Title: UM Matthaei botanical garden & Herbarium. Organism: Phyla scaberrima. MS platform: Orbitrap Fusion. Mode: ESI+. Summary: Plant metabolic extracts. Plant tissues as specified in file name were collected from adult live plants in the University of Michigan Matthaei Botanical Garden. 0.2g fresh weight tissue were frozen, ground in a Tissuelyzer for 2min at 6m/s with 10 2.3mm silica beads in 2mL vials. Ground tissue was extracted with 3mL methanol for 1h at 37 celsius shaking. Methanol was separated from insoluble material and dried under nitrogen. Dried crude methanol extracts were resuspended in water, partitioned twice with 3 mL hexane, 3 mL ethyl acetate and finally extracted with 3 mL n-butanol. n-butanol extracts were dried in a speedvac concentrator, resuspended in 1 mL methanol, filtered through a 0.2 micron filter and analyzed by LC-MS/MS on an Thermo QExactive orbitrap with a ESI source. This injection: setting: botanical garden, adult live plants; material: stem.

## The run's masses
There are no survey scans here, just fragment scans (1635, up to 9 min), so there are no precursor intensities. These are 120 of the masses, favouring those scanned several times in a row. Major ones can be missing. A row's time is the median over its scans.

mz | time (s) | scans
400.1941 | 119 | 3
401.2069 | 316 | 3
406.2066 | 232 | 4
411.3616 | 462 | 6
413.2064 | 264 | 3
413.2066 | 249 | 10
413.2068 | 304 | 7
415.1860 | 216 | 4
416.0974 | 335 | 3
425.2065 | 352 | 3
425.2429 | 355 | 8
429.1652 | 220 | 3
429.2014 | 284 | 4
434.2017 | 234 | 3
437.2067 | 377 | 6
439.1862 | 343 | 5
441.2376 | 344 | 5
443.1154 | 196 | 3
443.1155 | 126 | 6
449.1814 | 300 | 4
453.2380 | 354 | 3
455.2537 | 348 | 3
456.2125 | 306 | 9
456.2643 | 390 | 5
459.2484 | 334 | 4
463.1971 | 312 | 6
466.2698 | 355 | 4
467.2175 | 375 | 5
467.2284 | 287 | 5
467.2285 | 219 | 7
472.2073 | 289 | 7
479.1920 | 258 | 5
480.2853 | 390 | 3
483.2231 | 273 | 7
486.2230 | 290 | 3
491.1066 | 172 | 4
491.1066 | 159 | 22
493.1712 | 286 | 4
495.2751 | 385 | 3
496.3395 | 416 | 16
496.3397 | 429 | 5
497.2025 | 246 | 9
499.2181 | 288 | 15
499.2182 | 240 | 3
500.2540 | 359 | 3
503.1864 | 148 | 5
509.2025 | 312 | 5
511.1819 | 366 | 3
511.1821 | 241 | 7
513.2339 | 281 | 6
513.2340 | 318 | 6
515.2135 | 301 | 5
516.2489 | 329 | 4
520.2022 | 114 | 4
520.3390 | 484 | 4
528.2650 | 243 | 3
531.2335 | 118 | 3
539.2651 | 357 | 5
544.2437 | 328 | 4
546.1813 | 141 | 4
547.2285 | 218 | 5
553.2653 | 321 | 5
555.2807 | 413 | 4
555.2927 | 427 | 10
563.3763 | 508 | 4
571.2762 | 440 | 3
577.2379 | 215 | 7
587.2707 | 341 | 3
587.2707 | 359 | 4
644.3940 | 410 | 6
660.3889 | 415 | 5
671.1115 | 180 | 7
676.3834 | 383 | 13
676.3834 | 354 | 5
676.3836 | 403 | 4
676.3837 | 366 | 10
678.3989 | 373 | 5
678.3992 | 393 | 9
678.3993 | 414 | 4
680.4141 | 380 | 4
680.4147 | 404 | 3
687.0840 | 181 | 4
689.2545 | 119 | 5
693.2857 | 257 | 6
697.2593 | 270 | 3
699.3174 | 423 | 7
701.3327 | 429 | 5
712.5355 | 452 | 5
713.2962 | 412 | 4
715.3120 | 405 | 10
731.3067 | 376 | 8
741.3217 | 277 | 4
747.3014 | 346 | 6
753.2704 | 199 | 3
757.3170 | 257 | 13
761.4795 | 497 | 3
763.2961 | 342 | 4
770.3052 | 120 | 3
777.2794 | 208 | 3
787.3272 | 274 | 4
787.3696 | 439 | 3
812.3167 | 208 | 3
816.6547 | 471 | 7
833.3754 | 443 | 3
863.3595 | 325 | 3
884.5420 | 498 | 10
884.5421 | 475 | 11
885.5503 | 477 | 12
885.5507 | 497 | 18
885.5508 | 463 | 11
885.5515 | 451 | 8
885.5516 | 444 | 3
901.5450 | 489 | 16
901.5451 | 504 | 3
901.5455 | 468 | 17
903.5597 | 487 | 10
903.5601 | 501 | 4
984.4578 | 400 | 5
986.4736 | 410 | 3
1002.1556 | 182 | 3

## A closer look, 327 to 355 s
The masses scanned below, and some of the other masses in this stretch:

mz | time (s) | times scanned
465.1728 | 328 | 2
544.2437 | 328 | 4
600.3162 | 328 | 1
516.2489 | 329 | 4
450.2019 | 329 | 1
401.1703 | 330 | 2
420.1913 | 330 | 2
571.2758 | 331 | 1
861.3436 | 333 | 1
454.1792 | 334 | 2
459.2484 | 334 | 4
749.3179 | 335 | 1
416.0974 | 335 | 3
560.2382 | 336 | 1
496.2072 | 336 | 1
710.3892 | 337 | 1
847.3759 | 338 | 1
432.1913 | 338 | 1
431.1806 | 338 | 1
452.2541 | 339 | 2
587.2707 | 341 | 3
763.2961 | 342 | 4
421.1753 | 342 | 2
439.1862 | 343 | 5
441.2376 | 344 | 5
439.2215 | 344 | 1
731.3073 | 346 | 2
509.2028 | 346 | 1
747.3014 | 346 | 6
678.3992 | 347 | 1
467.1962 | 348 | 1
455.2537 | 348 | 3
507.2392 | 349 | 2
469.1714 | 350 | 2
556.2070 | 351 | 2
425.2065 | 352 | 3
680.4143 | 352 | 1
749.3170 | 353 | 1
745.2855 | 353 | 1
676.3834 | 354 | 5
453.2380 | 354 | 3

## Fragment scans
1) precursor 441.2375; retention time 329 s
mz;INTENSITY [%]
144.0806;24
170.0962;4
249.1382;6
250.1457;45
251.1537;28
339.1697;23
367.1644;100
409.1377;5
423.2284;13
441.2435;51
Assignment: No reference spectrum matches. Formula candidates: C25H33N2O5+ 0.90. If right, neutral C25H32N2O5, [M+H]+. Under C25H33N2O5+: fragments: 423.2284 C25H31N2O4+, 367.1644 C21H23N2O4+, 339.1697 C20H23N2O3+, 251.1537 C17H19N2+, 249.1382 C17H17N2+, 170.0962 C12H12N+, 144.0806 C10H10N+.

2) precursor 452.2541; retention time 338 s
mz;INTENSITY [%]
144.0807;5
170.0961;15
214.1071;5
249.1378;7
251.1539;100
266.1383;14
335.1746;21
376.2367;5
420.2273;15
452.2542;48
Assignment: C26H34N3O4+; most likely C26H33N3O4 as [M+H]+. No structure assigned.
Fragment ions:
  144.0807 = C10H10N+
  170.0961 = C12H12N+
  214.1071 = C10H16NO4+
  249.1378 = C17H17N2+
  251.1539 = C17H19N2+
  266.1383 = C14H20NO4+
  335.1746 = C21H23N2O2+
  420.2273 = C25H30N3O3+ loss of CH4O
  452.2542 = C26H34N3O4+ precursor

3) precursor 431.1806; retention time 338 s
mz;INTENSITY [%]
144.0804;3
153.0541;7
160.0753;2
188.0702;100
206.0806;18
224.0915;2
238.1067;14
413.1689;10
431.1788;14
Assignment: C22H27N2O7+; most likely C22H26N2O7 as [M+H]+. No structure assigned.
Fragment ions:
  153.0541 = C8H9O3+
  188.0702 = C11H10NO2+
  206.0806 = C11H12NO3+
  238.1067 = C12H16NO4+
  413.1689 = C22H25N2O6+ loss of H2O
  431.1788 = C22H27N2O7+ precursor
Candidates for C22H26N2O7 [M+H]+, with the chance of each:
  COC(=O)C1=COC(C)C2CN(CCC3(O)C(=O)Nc4cc(OC)ccc43)C(=O)CC12 (in silico) (0.07)
  COC(=O)C1=COC(C)C2CN(CCC3(O)C(=O)Nc4ccc(OC)cc43)C(=O)CC12 (in silico) (0.03)
  other (0.90)

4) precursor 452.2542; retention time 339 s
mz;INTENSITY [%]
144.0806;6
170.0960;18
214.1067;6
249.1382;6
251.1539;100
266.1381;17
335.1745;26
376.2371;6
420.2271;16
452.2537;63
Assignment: C26H34N3O4+; most likely C26H33N3O4 as [M+H]+. No structure assigned.
Fragment ions:
  144.0806 = C10H10N+
  170.0960 = C12H12N+
  214.1067 = C10H16NO4+
  249.1382 = C17H17N2+
  251.1539 = C17H19N2+
  266.1381 = C14H20NO4+
  335.1745 = C21H23N2O2+
  376.2371 = C24H30N3O+ loss of C2H4O3
  420.2271 = C25H30N3O3+ loss of CH4O
  452.2537 = C26H34N3O4+ precursor

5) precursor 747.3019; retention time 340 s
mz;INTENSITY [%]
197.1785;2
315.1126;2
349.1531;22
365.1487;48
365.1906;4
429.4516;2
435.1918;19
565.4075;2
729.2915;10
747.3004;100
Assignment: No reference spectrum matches. Formula candidates: C39H47ClF3N2O7+ 0.50; C38H47F3N2O8P+ 0.50. Precursor loses H2O to 729.2915.

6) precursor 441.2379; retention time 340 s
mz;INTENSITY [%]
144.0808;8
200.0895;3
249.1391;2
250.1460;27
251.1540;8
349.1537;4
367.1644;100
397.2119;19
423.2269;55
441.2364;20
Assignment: C25H33N2O5+; most likely C25H32N2O5 as [M+H]+. No structure assigned.
Fragment ions:
  144.0808 = C10H10N+
  250.1460 = C17H18N2+•
  251.1540 = C17H19N2+
  367.1644 = C21H23N2O4+ loss of C4H10O
  397.2119 = C23H29N2O4+ loss of C2H4O
  423.2269 = C25H31N2O4+ loss of H2O
  441.2364 = C25H33N2O5+ precursor

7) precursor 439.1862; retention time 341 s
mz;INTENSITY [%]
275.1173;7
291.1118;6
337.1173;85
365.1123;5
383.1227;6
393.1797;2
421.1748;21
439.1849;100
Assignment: Ion formula probably C24H27N2O6+.
Fragment ions:
  275.1173 = C18H15N2O+
  291.1118 = C18H15N2O2+
  337.1173 = C19H17N2O4+
  365.1123 = C20H17N2O5+ loss of C4H10O
  383.1227 = C20H19N2O6+ loss of C4H8
  421.1748 = C24H25N2O5+ loss of H2O
  439.1849 = C24H27N2O6+ precursor

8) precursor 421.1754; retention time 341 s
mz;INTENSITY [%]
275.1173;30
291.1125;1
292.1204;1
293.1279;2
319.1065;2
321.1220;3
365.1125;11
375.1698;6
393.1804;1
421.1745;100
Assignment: Composition C24H25N2O5+; not identified further.
Fragment ions:
  275.1173 = C18H15N2O+
  291.1125 = C18H15N2O2+
  293.1279 = C18H17N2O2+
  319.1065 = C19H15N2O3+
  321.1220 = C19H17N2O3+
  365.1125 = C20H17N2O5+ loss of C4H8
  375.1698 = C23H23N2O3+ loss of CH2O2
  393.1804 = C23H25N2O4+ loss of CO
  421.1745 = C24H25N2O5+ precursor

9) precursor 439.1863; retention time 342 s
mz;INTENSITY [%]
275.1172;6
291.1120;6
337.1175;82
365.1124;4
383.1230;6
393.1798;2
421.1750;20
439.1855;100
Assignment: Ion formula probably C24H27N2O6+.
Fragment ions:
  275.1172 = C18H15N2O+
  291.1120 = C18H15N2O2+
  337.1175 = C19H17N2O4+
  365.1124 = C20H17N2O5+ loss of C4H10O
  383.1230 = C20H19N2O6+ loss of C4H8
  421.1750 = C24H25N2O5+ loss of H2O
  439.1855 = C24H27N2O6+ precursor

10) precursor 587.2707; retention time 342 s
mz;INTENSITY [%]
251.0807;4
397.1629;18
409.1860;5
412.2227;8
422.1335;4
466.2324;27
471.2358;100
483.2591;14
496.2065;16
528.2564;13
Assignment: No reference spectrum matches. Formula candidates: C29H39N4O9+ 0.12. Precursor loses C3H9NO2 to 496.2065.

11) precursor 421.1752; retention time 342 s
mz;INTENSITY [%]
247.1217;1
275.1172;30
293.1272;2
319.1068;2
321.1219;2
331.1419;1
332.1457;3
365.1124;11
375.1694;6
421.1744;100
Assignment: C24H25N2O5+; most likely C24H24N2O5 as [M+H]+. No structure assigned.
Fragment ions:
  275.1172 = C18H15N2O+
  293.1272 = C18H17N2O2+
  319.1068 = C19H15N2O3+
  365.1124 = C20H17N2O5+ loss of C4H8
  375.1694 = C23H23N2O3+ loss of CH2O2
  421.1744 = C24H25N2O5+ precursor

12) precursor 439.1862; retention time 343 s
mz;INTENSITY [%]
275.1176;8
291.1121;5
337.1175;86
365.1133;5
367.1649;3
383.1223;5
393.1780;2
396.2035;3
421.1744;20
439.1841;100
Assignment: Ion formula probably C24H27N2O6+.
Fragment ions:
  275.1176 = C18H15N2O+
  291.1121 = C18H15N2O2+
  337.1175 = C19H17N2O4+
  365.1133 = C20H17N2O5+ loss of C4H10O
  383.1223 = C20H19N2O6+ loss of C4H8
  421.1744 = C24H25N2O5+ loss of H2O
  439.1841 = C24H27N2O6+ precursor

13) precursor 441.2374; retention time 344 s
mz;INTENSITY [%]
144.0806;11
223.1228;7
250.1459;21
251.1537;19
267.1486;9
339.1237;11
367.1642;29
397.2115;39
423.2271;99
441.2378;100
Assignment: C25H33N2O5+; most likely C25H32N2O5 as [M+H]+. No structure assigned.
Fragment ions:
  144.0806 = C10H10N+
  223.1228 = C15H15N2+
  250.1459 = C17H18N2+•
  251.1537 = C17H19N2+
  267.1486 = C17H19N2O+
  367.1642 = C21H23N2O4+ loss of C4H10O
  397.2115 = C23H29N2O4+ loss of C2H4O
  423.2271 = C25H31N2O4+ loss of H2O
  441.2378 = C25H33N2O5+ precursor

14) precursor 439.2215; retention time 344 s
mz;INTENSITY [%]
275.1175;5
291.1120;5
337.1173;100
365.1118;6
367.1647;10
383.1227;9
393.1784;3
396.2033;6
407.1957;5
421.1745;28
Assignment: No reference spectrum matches. Formula candidates: C21H37NaO6P+ 0.12; C25H31N2O5+ 0.10.

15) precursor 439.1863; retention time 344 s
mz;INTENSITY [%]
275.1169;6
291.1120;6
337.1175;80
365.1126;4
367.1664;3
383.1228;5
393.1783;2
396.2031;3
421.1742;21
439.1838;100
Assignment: Ion formula probably C24H27N2O6+.
Fragment ions:
  275.1169 = C18H15N2O+
  291.1120 = C18H15N2O2+
  337.1175 = C19H17N2O4+
  365.1126 = C20H17N2O5+ loss of C4H10O
  383.1228 = C20H19N2O6+ loss of C4H8
  421.1742 = C24H25N2O5+ loss of H2O
  439.1838 = C24H27N2O6+ precursor

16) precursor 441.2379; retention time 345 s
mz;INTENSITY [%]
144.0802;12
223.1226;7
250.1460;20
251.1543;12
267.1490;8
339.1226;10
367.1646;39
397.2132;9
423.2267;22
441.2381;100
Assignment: C25H33N2O5+; most likely C25H32N2O5 as [M+H]+. No structure assigned.
Fragment ions:
  144.0802 = C10H10N+
  223.1226 = C15H15N2+
  250.1460 = C17H18N2+•
  251.1543 = C17H19N2+
  267.1490 = C17H19N2O+
  339.1226 = C20H19O5+
  367.1646 = C21H23N2O4+ loss of C4H10O
  423.2267 = C25H31N2O4+ loss of H2O
  441.2381 = C25H33N2O5+ precursor

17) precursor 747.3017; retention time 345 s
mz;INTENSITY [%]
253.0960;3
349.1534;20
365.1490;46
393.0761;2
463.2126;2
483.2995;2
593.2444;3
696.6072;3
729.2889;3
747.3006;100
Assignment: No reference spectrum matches. Formula candidates: C42H43N4O9+ 0.21.

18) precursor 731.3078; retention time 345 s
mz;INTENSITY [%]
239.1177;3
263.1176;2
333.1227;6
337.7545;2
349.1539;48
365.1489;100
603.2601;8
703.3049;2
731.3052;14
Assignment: Ion formula probably C42H43N4O8+.
Fragment ions:
  333.1227 = C20H17N2O3+
  349.1539 = C21H21N2O3+
  365.1489 = C21H21N2O4+
  603.2601 = C36H35N4O5+
  731.3052 = C42H43N4O8+ precursor

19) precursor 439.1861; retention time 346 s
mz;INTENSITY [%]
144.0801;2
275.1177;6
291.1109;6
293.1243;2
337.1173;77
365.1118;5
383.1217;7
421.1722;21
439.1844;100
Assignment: Ion formula probably C24H27N2O6+.
Fragment ions:
  275.1177 = C18H15N2O+
  337.1173 = C19H17N2O4+
  365.1118 = C20H17N2O5+ loss of C4H10O
  439.1844 = C24H27N2O6+ precursor

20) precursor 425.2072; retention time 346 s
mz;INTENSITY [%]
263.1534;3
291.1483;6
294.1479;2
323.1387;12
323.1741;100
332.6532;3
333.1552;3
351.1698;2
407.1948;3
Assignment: C24H29N2O5+; most likely C24H28N2O5 as [M+H]+. No structure assigned.
Fragment ions:
  291.1483 = C19H19N2O+
  323.1387 = C19H19N2O3+
  323.1741 = C20H23N2O2+

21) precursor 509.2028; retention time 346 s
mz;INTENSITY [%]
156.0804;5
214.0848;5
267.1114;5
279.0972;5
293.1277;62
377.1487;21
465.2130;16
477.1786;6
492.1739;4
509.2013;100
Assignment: Ion formula probably C26H29N4O7+.
Fragment ions:
  156.0804 = C11H10N+
  279.0972 = C13H15N2O5+
  293.1277 = C18H17N2O2+
  377.1487 = C22H21N2O4+
  465.2130 = C25H29N4O5+ loss of CO2
  509.2013 = C26H29N4O7+ precursor

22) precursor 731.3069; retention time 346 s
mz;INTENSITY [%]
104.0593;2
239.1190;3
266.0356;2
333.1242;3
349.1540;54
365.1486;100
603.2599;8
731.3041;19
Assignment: Ion formula probably C42H43N4O8+.
Fragment ions:
  349.1540 = C21H21N2O3+
  365.1486 = C21H21N2O4+
  603.2599 = C36H35N4O5+
  731.3041 = C42H43N4O8+ precursor

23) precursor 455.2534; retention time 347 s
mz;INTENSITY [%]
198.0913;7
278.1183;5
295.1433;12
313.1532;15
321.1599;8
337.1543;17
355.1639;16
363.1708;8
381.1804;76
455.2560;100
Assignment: C26H35N2O5+; most likely C26H34N2O5 as [M+H]+. No structure assigned.
Fragment ions:
  198.0913 = C13H12NO+
  295.1433 = C18H19N2O2+
  321.1599 = C20H21N2O2+
  337.1543 = C20H21N2O3+
  355.1639 = C20H23N2O4+
  381.1804 = C22H25N2O4+ loss of C4H10O
  455.2560 = C26H35N2O5+ precursor

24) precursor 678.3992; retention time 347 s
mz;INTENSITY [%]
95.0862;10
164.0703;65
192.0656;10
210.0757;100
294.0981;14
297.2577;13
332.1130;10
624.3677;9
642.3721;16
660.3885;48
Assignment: Ion formula probably C40H56NO8+.
Fragment ions:
  95.0862 = C7H11+
  164.0703 = C9H10NO2+
  192.0656 = C10H10NO3+
  210.0757 = C10H12NO4+
  297.2577 = C22H33+
  332.1130 = C17H18NO6+
  624.3677 = C40H50NO5+ loss of 3 H2O
  660.3885 = C40H54NO7+ loss of H2O

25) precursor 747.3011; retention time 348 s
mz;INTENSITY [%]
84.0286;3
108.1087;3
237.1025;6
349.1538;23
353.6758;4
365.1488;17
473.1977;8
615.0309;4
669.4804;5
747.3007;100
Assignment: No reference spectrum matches. Formula candidates: C29H51N2O20+ 0.17.

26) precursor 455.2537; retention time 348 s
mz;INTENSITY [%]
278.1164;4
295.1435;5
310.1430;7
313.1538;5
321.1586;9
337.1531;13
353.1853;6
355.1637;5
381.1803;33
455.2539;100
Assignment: C26H35N2O5+; most likely C26H34N2O5 as [M+H]+. No structure assigned. This scan alone may not settle the call.
Fragment ions:
  278.1164 = C18H16NO2+
  295.1435 = C18H19N2O2+
  310.1430 = C19H20NO3+
  313.1538 = C18H21N2O3+
  321.1586 = C20H21N2O2+
  353.1853 = C21H25N2O3+
  355.1637 = C20H23N2O4+
  381.1803 = C22H25N2O4+ loss of C4H10O
  455.2539 = C26H35N2O5+ precursor

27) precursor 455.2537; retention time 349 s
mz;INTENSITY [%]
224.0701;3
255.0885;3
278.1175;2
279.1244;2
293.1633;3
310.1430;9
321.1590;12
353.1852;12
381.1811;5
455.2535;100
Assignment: C26H35N2O5+; most likely C26H34N2O5 as [M+H]+. No structure assigned.
Fragment ions:
  224.0701 = C14H10NO2+
  255.0885 = C15H13NO3+•
  278.1175 = C18H16NO2+
  279.1244 = C18H17NO2+•
  310.1430 = C19H20NO3+
  321.1590 = C20H21N2O2+
  353.1852 = C21H25N2O3+
  381.1811 = C22H25N2O4+ loss of C4H10O
  455.2535 = C26H35N2O5+ precursor

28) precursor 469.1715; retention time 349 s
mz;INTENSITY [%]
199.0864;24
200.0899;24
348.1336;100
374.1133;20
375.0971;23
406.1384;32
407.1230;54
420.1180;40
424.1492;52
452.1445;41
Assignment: Comes out with scan 20, and together they fit one molecule, C24H28N2O5, as [M+H]+ there and [M+2Na-H]+ here. Going by this scan only: C23H25N4O7+; most likely C23H24N4O7 as [M+H]+. No structure assigned.
Fragment ions:
  199.0864 = C12H11N2O+
  200.0899 = C7H12N4O3+•
  348.1336 = C20H18N3O3+
  374.1133 = C21H16N3O4+
  375.0971 = C21H15N2O5+
  406.1384 = C22H20N3O5+ loss of CH5NO2
  407.1230 = C22H19N2O6+ loss of CH6N2O
  420.1180 = C22H18N3O6+
  424.1492 = C22H22N3O6+ loss of CH3NO
  452.1445 = C23H22N3O7+ loss of NH3

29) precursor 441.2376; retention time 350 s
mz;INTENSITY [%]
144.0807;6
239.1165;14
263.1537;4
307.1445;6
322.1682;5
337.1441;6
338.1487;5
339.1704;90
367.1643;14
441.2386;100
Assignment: Ion formula probably C25H33N2O5+.
Fragment ions:
  144.0807 = C10H10N+
  263.1537 = C18H19N2+
  307.1445 = C19H19N2O2+
  339.1704 = C20H23N2O3+
  367.1643 = C21H23N2O4+ loss of C4H10O
  441.2386 = C25H33N2O5+ precursor

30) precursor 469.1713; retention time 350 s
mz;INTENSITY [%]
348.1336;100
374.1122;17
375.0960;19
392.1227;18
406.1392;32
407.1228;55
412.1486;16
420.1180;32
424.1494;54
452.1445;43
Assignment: Comes out with scan 20, and together they fit one molecule, C24H28N2O5, as [M+H]+ there and [M+2Na-H]+ here. Without that clue: C23H25N4O7+; most likely C23H24N4O7 as [M+H]+. No structure assigned.
Fragment ions:
  348.1336 = C20H18N3O3+
  374.1122 = C21H16N3O4+
  375.0960 = C21H15N2O5+
  392.1227 = C21H18N3O5+ loss of C2H7NO2
  406.1392 = C22H20N3O5+ loss of CH5NO2
  407.1228 = C22H19N2O6+ loss of CH6N2O
  412.1486 = C21H22N3O6+ loss of C2H3NO
  420.1180 = C22H18N3O6+
  424.1494 = C22H22N3O6+ loss of CH3NO
  452.1445 = C23H22N3O7+ loss of NH3

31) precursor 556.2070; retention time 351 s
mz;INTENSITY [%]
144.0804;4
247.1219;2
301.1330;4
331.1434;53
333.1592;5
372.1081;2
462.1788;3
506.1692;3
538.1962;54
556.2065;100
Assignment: C31H30N3O7+; most likely C31H29N3O7 as [M+H]+. No structure assigned.
Fragment ions:
  144.0804 = C10H10N+
  247.1219 = C17H15N2+
  301.1330 = C20H17N2O+
  331.1434 = C21H19N2O2+
  333.1592 = C21H21N2O2+
  506.1692 = C30H24N3O5+
  538.1962 = C31H28N3O6+ loss of H2O
  556.2065 = C31H30N3O7+ precursor

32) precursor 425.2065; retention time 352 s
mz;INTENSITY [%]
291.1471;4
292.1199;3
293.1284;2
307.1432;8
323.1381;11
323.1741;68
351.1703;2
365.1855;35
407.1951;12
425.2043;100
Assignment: C24H29N2O5+; most likely C24H28N2O5 as [M+H]+. No structure assigned.
Fragment ions:
  307.1432 = C19H19N2O2+
  323.1381 = C19H19N2O3+
  323.1741 = C20H23N2O2+
  365.1855 = C22H25N2O3+ loss of C2H4O2
  407.1951 = C24H27N2O4+ loss of H2O
  425.2043 = C24H29N2O5+ precursor

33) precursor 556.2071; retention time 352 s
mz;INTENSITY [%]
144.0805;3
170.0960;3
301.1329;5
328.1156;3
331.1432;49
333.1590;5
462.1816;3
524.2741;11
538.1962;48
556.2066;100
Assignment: C31H30N3O7+; most likely C31H29N3O7 as [M+H]+. No structure assigned.
Fragment ions:
  144.0805 = C10H10N+
  170.0960 = C12H12N+
  301.1329 = C20H17N2O+
  331.1432 = C21H19N2O2+
  333.1590 = C21H21N2O2+
  462.1816 = C29H24N3O3+ loss of C2H6O4
  538.1962 = C31H28N3O6+ loss of H2O
  556.2066 = C31H30N3O7+ precursor

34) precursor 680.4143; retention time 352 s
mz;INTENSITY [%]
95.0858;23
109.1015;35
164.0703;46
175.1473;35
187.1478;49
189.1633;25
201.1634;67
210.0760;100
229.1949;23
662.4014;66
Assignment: Ion formula probably C40H58NO8+.
Fragment ions:
  95.0858 = C7H11+
  109.1015 = C8H13+
  164.0703 = C9H10NO2+
  175.1473 = C13H19+
  187.1478 = C14H19+
  189.1633 = C14H21+
  201.1634 = C15H21+
  210.0760 = C10H12NO4+
  229.1949 = C17H25+

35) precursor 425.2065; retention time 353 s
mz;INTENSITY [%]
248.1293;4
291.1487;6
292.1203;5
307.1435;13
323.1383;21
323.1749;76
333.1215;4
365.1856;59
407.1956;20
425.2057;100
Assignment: C24H29N2O5+; most likely C24H28N2O5 as [M+H]+. No structure assigned.
Fragment ions:
  291.1487 = C19H19N2O+
  307.1435 = C19H19N2O2+
  323.1383 = C19H19N2O3+
  323.1749 = C20H23N2O2+
  365.1856 = C22H25N2O3+ loss of C2H4O2
  407.1956 = C24H27N2O4+ loss of H2O
  425.2057 = C24H29N2O5+ precursor

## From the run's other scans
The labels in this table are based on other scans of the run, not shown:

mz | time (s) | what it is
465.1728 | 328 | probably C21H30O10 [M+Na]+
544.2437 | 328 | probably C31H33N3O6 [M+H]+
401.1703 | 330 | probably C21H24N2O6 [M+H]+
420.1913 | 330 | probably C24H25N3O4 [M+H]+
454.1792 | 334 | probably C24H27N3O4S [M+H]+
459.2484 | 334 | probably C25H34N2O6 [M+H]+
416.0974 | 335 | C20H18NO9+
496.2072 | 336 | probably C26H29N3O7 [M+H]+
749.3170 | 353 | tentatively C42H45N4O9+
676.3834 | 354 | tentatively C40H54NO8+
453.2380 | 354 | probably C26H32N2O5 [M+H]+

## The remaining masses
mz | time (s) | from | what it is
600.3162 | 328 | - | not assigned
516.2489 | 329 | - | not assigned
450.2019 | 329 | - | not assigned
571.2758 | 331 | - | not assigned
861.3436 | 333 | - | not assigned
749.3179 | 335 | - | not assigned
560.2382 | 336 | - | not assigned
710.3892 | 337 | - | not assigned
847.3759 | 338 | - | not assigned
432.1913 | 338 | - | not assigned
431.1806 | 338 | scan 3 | probably C22H26N2O7 [M+H]+
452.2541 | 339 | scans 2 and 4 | probably C26H33N3O4 [M+H]+
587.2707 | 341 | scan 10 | not assigned
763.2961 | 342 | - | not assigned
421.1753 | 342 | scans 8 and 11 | probably C24H24N2O5 [M+H]+
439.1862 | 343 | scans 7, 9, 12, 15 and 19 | tentatively C24H27N2O6+
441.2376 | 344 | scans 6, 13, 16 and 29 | probably C25H32N2O5 [M+H]+
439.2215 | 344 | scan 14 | not assigned
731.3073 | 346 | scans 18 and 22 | tentatively C42H43N4O8+
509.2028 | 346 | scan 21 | tentatively C26H29N4O7+
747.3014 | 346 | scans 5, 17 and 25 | not assigned
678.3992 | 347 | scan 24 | tentatively C40H56NO8+
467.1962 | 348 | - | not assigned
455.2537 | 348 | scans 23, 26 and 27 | probably C26H34N2O5 [M+H]+
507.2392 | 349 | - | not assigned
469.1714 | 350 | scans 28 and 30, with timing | probably C23H24N4O7 [M+H]+, though it may just be [M+2Na-H]+ of the molecule that gives 425.2065 (C24H28N2O5)
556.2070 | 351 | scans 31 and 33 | probably C31H29N3O7 [M+H]+
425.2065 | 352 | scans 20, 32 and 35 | probably C24H28N2O5 [M+H]+
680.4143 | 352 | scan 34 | tentatively C40H58NO8+
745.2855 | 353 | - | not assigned